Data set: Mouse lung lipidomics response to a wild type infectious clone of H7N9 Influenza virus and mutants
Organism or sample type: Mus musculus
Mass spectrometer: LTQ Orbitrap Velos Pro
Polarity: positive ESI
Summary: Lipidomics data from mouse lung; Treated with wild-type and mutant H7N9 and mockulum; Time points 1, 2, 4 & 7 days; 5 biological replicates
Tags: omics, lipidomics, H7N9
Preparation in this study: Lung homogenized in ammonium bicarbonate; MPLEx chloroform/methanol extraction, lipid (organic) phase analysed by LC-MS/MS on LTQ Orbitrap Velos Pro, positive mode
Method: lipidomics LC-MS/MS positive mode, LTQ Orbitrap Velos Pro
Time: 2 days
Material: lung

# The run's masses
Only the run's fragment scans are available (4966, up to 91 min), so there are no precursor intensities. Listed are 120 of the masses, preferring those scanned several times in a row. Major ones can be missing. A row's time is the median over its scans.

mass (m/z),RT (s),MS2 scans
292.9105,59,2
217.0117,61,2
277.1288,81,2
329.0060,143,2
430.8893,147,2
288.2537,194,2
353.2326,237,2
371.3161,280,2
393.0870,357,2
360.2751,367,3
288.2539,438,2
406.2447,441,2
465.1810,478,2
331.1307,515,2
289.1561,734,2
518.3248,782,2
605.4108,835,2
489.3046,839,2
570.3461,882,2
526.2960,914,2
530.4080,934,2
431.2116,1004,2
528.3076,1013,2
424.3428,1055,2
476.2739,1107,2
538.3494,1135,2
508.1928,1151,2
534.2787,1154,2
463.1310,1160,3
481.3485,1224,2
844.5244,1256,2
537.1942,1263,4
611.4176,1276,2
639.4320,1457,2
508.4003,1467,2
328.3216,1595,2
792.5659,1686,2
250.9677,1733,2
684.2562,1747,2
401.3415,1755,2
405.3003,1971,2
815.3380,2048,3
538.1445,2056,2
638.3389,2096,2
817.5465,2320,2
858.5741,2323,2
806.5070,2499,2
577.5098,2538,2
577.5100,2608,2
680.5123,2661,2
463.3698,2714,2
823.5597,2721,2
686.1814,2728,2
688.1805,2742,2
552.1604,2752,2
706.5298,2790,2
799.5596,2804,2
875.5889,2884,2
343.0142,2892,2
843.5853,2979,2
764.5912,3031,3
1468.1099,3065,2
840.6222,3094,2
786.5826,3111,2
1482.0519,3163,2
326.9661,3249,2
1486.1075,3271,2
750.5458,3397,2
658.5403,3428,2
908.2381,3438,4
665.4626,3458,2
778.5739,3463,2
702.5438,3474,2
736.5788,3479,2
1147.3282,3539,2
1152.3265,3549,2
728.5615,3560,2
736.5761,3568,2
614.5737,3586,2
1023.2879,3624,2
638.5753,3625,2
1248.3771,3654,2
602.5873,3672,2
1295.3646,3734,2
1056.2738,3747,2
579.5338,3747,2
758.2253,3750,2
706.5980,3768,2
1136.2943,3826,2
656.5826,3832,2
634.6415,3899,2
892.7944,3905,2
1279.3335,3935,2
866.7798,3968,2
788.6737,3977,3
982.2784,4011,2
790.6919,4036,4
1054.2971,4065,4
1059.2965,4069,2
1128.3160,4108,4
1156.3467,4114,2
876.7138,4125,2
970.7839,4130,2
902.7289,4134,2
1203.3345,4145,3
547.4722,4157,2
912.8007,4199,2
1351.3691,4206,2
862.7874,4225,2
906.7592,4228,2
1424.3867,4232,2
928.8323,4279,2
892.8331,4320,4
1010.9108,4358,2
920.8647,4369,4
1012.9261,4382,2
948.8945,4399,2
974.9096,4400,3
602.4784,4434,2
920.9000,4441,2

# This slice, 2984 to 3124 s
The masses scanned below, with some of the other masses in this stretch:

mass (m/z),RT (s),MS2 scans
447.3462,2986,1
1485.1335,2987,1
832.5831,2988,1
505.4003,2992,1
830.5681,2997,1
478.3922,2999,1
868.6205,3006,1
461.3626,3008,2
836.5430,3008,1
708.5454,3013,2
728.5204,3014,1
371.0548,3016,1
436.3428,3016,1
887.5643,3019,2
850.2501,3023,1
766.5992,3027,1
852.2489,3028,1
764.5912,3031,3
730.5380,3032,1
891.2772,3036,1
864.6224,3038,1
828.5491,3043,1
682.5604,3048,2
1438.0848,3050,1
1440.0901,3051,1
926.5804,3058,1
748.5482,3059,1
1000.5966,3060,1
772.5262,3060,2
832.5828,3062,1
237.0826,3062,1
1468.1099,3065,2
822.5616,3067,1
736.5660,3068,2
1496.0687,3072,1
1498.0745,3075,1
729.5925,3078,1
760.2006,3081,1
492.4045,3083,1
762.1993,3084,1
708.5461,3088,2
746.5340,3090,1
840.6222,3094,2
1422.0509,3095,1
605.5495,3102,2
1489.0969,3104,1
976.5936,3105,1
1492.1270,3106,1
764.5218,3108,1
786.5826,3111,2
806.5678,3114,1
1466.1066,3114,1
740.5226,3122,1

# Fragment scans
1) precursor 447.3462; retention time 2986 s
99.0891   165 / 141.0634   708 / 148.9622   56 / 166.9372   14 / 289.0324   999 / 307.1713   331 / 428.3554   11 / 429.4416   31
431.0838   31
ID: Tentative composition C28H47O4+. This scan alone may not settle the call. Much of the strong signal is not assigned to this ion.

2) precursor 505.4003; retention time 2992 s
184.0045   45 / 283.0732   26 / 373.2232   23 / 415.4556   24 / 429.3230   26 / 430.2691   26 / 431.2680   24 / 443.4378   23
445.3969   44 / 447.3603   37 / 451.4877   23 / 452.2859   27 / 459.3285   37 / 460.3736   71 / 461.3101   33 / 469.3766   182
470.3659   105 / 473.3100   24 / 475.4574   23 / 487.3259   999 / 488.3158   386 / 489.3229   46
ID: Tentative composition C30H53N2O4+. This scan alone may not settle the call. Much of the strong signal is not assigned to this ion.

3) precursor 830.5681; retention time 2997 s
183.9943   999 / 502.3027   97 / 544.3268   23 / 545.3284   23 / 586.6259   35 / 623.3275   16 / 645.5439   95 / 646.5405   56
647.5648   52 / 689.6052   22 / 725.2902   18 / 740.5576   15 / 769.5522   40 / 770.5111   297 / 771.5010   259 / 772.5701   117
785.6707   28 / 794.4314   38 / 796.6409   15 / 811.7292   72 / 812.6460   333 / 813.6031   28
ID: Tentative composition C46H82NNaO8P+. Confidence 0.56.
Peaks: m/z 770.5111 C43H74NNaO7P+ (loss of C3H8O)

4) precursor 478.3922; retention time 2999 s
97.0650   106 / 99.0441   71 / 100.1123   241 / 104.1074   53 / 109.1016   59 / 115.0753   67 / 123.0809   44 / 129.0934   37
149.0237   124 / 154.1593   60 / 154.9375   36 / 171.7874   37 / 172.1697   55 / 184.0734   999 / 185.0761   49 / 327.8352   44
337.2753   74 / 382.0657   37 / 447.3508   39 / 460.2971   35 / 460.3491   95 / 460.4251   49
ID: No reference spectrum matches. Candidate ion formulas, none certain: C26H56NO4S+ 0.15. Fragments with one fitting formula: 154.1593 C10H20N+, 109.1016 C8H13+, 104.1074 C5H14NO+, 100.1123 C6H14N+, 99.0441 C5H7O2+, 97.0650 C6H9O+.

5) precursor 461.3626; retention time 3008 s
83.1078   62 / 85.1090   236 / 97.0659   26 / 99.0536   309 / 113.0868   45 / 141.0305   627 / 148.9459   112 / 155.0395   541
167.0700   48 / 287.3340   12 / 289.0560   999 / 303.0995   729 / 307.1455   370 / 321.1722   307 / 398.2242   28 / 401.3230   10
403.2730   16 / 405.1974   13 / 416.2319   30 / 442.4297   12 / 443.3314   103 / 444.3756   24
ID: Tentative composition C29H49O4+. This scan alone may not settle the call. Much of the strong signal is not assigned to this ion.

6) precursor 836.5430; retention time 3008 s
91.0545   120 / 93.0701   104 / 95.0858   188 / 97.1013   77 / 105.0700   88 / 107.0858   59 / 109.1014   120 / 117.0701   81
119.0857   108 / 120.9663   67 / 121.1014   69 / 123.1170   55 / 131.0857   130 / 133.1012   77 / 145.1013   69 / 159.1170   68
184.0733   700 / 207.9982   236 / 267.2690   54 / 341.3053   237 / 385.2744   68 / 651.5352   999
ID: Lipid PS 40:6 (C46H78NO10P, [M+H]+); chains and positions are not fixed. Confidence 0.99.
Peaks: m/z 385.2744 C25H37O3+ | m/z 341.3053 C21H41O3+ | m/z 267.2690 C18H35O+ | m/z 184.0733 C5H15NO4P+ | m/z 159.1170 C12H15+ | m/z 145.1013 C11H13+ | m/z 133.1012 C10H13+ | m/z 131.0857 C10H11+ | m/z 123.1170 C9H15+ | m/z 121.1014 C9H13+ | m/z 119.0857 C9H11+ | m/z 117.0701 C9H9+ | m/z 109.1014 C8H13+ | m/z 107.0858 C8H11+ | m/z 105.0700 C8H9+ | m/z 97.1013 C7H13+ | m/z 95.0858 C7H11+ | m/z 93.0701 C7H9+ | m/z 91.0545 C7H7+

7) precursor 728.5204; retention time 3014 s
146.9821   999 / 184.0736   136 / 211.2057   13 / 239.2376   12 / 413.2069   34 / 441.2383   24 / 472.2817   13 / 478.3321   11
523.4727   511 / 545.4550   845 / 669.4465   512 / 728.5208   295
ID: Likely formula C38H76NO8P ([M+Na]+, ion C38H76NNaO8P+). Confidence 0.90. Class: Glycerophospholipids.
Peaks: m/z 728.5208 C38H76NNaO8P+ precursor | m/z 669.4465 C35H67NaO8P+ (loss of C3H9N) | m/z 146.9821 C2H5NaO4P+

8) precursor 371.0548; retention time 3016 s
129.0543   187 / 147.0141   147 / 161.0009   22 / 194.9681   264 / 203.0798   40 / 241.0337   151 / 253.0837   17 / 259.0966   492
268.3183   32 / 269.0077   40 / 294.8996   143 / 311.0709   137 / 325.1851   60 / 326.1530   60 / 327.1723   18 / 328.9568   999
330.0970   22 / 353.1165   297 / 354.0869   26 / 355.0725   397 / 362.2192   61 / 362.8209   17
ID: Reads as metal adduct ion. This scan alone may not settle the call. Confidence 0.75.

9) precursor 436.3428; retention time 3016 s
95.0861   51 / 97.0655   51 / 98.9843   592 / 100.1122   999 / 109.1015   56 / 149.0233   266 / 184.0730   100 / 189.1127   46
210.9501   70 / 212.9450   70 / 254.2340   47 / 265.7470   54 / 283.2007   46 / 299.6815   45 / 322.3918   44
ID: Tentative composition C26H46NO4+. Another ion of the same compound would help confirm this. Confidence 0.67.
Peaks: m/z 189.1127 C9H17O4+ | m/z 149.0233 C8H5O3+ | m/z 109.1015 C8H13+ | m/z 97.0655 C6H9O+ | m/z 95.0861 C7H11+

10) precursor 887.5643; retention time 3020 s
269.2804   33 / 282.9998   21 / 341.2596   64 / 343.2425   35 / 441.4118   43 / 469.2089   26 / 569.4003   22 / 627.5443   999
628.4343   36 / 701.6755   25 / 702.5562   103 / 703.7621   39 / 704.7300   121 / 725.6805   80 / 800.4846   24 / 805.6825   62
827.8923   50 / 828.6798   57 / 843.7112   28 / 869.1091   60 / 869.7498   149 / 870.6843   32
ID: Tentative composition C47H84O13P+.

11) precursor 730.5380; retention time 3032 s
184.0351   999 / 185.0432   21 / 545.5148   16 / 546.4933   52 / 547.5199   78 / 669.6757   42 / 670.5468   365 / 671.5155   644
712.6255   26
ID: Tentative composition C40H77NO8P+. This scan alone may not settle the call.

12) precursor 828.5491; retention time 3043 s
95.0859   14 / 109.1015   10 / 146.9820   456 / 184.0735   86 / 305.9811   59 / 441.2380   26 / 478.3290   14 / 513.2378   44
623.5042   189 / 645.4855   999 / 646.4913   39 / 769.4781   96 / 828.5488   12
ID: Likely formula C46H80NO8P ([M+Na]+, ion C46H80NNaO8P+). Confidence 0.97. Class: Glycerophospholipids.
Peaks: m/z 828.5488 C46H80NNaO8P+ precursor | m/z 769.4781 C43H71NaO8P+ (loss of C3H9N) | m/z 513.2378 C27H39NaO6P+ | m/z 146.9820 C2H5NaO4P+

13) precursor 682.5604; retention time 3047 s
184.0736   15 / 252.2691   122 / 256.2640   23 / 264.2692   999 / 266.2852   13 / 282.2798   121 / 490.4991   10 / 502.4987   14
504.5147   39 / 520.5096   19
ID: Likely formula C40H77NO8 ([M+H-H2O]+, ion C40H76NO7+). Confidence 0.99. Class: Sphingolipids.
Peaks: m/z 282.2798 C18H36NO+ | m/z 264.2692 C18H34N+ | m/z 252.2691 C17H34N+

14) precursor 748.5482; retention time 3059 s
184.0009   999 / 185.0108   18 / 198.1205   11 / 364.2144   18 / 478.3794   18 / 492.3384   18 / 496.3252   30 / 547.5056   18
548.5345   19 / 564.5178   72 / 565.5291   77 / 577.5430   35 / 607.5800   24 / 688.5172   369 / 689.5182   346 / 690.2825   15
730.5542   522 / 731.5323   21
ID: Tentative composition C40H79NO9P+. This scan alone may not settle the call.

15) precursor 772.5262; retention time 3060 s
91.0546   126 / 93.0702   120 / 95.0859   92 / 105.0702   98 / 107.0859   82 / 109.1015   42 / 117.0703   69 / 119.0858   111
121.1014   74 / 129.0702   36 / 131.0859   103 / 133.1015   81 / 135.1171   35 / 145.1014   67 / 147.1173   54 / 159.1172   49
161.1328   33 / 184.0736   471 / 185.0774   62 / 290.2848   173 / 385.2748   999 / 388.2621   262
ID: Ion formula C45H75NO7P+; adduct and structure open. Confidence 0.99. Class: Glycerophospholipids.
Peaks: m/z 388.2621 C20H39NO4P+ | m/z 385.2748 C25H37O3+ | m/z 290.2848 C20H36N+ | m/z 184.0736 C5H15NO4P+ | m/z 159.1172 C12H15+ | m/z 147.1173 C11H15+ | m/z 145.1014 C11H13+ | m/z 133.1015 C10H13+ | m/z 131.0859 C10H11+ | m/z 121.1014 C9H13+ | m/z 119.0858 C9H11+ | m/z 117.0703 C9H9+ | m/z 109.1015 C8H13+ | m/z 107.0859 C8H11+ | m/z 105.0702 C8H9+ | m/z 95.0859 C7H11+ | m/z 93.0702 C7H9+ | m/z 91.0546 C7H7+

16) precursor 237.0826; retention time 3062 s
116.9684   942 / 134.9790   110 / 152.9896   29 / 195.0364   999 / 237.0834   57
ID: Reads as inorganic or metal-containing ion. Confidence 0.93.

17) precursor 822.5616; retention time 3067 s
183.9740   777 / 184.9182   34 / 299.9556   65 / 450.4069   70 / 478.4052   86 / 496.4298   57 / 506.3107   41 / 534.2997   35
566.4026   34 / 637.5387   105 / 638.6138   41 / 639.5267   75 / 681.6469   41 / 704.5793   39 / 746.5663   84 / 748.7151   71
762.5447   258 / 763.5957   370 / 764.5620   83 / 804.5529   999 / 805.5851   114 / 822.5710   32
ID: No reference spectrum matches. No confident formula. Losses from the precursor: H2O to 804.5529, C2H4O2 to 762.5447.

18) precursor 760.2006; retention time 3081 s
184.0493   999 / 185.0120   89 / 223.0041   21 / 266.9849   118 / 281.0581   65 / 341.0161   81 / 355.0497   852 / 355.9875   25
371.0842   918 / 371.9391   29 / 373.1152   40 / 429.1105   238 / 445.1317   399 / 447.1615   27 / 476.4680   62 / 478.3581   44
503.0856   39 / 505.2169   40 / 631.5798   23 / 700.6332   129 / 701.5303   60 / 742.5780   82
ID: Reads as siloxane background ion. This scan alone may not settle the call. Confidence 0.93.

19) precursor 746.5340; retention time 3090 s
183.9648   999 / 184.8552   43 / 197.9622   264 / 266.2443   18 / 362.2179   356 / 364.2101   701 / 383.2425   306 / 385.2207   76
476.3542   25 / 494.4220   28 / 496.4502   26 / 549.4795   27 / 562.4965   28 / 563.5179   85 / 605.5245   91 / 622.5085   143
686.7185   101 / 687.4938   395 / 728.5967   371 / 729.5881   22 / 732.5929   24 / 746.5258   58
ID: A weak lead: PS 34:0, C40H78NO10P, [M+H-H2O]+.

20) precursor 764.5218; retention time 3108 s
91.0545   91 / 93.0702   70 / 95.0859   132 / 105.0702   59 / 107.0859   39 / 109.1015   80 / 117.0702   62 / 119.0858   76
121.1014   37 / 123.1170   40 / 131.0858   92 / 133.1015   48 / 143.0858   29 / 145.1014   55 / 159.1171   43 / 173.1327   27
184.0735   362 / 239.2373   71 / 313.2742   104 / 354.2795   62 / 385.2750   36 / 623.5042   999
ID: Ion formula C43H75NO8P+; adduct and structure open. Confidence 1.00. Class: Glycerophospholipids.
Peaks: m/z 623.5042 C41H67O4+ | m/z 354.2795 C24H36NO+ | m/z 313.2742 C19H37O3+ | m/z 239.2373 C16H31O+ | m/z 184.0735 C5H15NO4P+ | m/z 159.1171 C12H15+ | m/z 145.1014 C11H13+ | m/z 133.1015 C10H13+ | m/z 131.0858 C10H11+ | m/z 123.1170 C9H15+ | m/z 119.0858 C9H11+ | m/z 117.0702 C9H9+ | m/z 109.1015 C8H13+ | m/z 105.0702 C8H9+ | m/z 95.0859 C7H11+ | m/z 93.0702 C7H9+ | m/z 91.0545 C7H7+

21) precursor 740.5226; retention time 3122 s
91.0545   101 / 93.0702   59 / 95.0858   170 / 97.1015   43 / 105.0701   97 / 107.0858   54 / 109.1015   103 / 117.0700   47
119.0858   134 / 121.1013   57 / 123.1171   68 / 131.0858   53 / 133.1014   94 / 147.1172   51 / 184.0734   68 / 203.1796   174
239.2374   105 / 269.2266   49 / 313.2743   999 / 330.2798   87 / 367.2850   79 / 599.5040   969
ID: Ion formula C41H75NO8P+; adduct and structure open. Confidence 1.00. Class: Glycerophospholipids.
Peaks: m/z 599.5040 C39H67O4+ | m/z 367.2850 C22H39O4+ | m/z 330.2798 C22H36NO+ | m/z 313.2743 C19H37O3+ | m/z 269.2266 C20H29+ | m/z 239.2374 C16H31O+ | m/z 203.1796 C15H23+ | m/z 184.0734 C5H15NO4P+ | m/z 147.1172 C11H15+ | m/z 133.1014 C10H13+ | m/z 131.0858 C10H11+ | m/z 123.1171 C9H15+ | m/z 121.1013 C9H13+ | m/z 119.0858 C9H11+ | m/z 117.0700 C9H9+ | m/z 109.1015 C8H13+ | m/z 107.0858 C8H11+ | m/z 105.0701 C8H9+ | m/z 97.1015 C7H13+ | m/z 95.0858 C7H11+ | m/z 93.0702 C7H9+ | m/z 91.0545 C7H7+

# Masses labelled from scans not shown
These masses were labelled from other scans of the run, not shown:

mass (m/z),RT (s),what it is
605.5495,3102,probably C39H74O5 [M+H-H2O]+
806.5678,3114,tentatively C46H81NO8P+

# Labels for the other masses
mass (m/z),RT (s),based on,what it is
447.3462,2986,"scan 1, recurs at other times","tentatively C28H47O4+ (the spectrum may be mixed) (perhaps background, or a peak's tail)"
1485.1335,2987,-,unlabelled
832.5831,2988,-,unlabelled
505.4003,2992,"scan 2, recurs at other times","tentatively C30H53N2O4+ (the spectrum may be mixed) (perhaps background, or a peak's tail)"
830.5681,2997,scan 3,tentatively C46H82NNaO8P+
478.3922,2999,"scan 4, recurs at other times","unlabelled (perhaps background, or a peak's tail)"
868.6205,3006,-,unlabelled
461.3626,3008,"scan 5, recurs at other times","tentatively C29H49O4+ (the spectrum may be mixed) (perhaps background, or a peak's tail)"
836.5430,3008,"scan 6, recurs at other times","PS 40:6, C46H78NO10P [M+H]+ (perhaps background, or a peak's tail)"
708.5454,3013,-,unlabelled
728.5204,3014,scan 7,probably C38H76NO8P [M+Na]+
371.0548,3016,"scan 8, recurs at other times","probably a metal adduct ion (perhaps background, or a peak's tail)"
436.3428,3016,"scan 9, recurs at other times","tentatively C26H46NO4+ (perhaps background, or a peak's tail)"
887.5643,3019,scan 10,tentatively C47H84O13P+
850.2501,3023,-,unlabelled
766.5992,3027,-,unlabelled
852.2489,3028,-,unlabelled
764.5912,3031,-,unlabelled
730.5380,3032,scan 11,tentatively C40H77NO8P+
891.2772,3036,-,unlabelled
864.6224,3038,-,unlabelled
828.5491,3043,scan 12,probably C46H80NO8P [M+Na]+
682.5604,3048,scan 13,probably C40H77NO8 [M+H-H2O]+
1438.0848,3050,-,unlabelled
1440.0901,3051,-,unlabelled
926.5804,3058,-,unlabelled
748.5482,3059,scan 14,tentatively C40H79NO9P+
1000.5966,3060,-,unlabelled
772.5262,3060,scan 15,C45H75NO7P+
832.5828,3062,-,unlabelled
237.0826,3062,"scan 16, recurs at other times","probably an inorganic or metal-containing ion (perhaps background, or a peak's tail)"
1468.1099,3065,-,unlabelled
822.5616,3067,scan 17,unlabelled
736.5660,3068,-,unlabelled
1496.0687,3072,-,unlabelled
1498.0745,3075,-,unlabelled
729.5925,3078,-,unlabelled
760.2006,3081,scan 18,probably a siloxane background ion
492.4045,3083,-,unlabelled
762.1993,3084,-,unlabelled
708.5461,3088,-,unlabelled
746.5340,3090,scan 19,"tentatively PS 34:0, C40H78NO10P [M+H-H2O]+"
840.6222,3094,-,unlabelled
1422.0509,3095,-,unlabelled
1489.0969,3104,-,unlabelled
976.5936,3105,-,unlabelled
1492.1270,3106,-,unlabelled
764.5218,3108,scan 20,C43H75NO8P+
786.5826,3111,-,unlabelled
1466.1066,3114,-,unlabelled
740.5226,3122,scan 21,C41H75NO8P+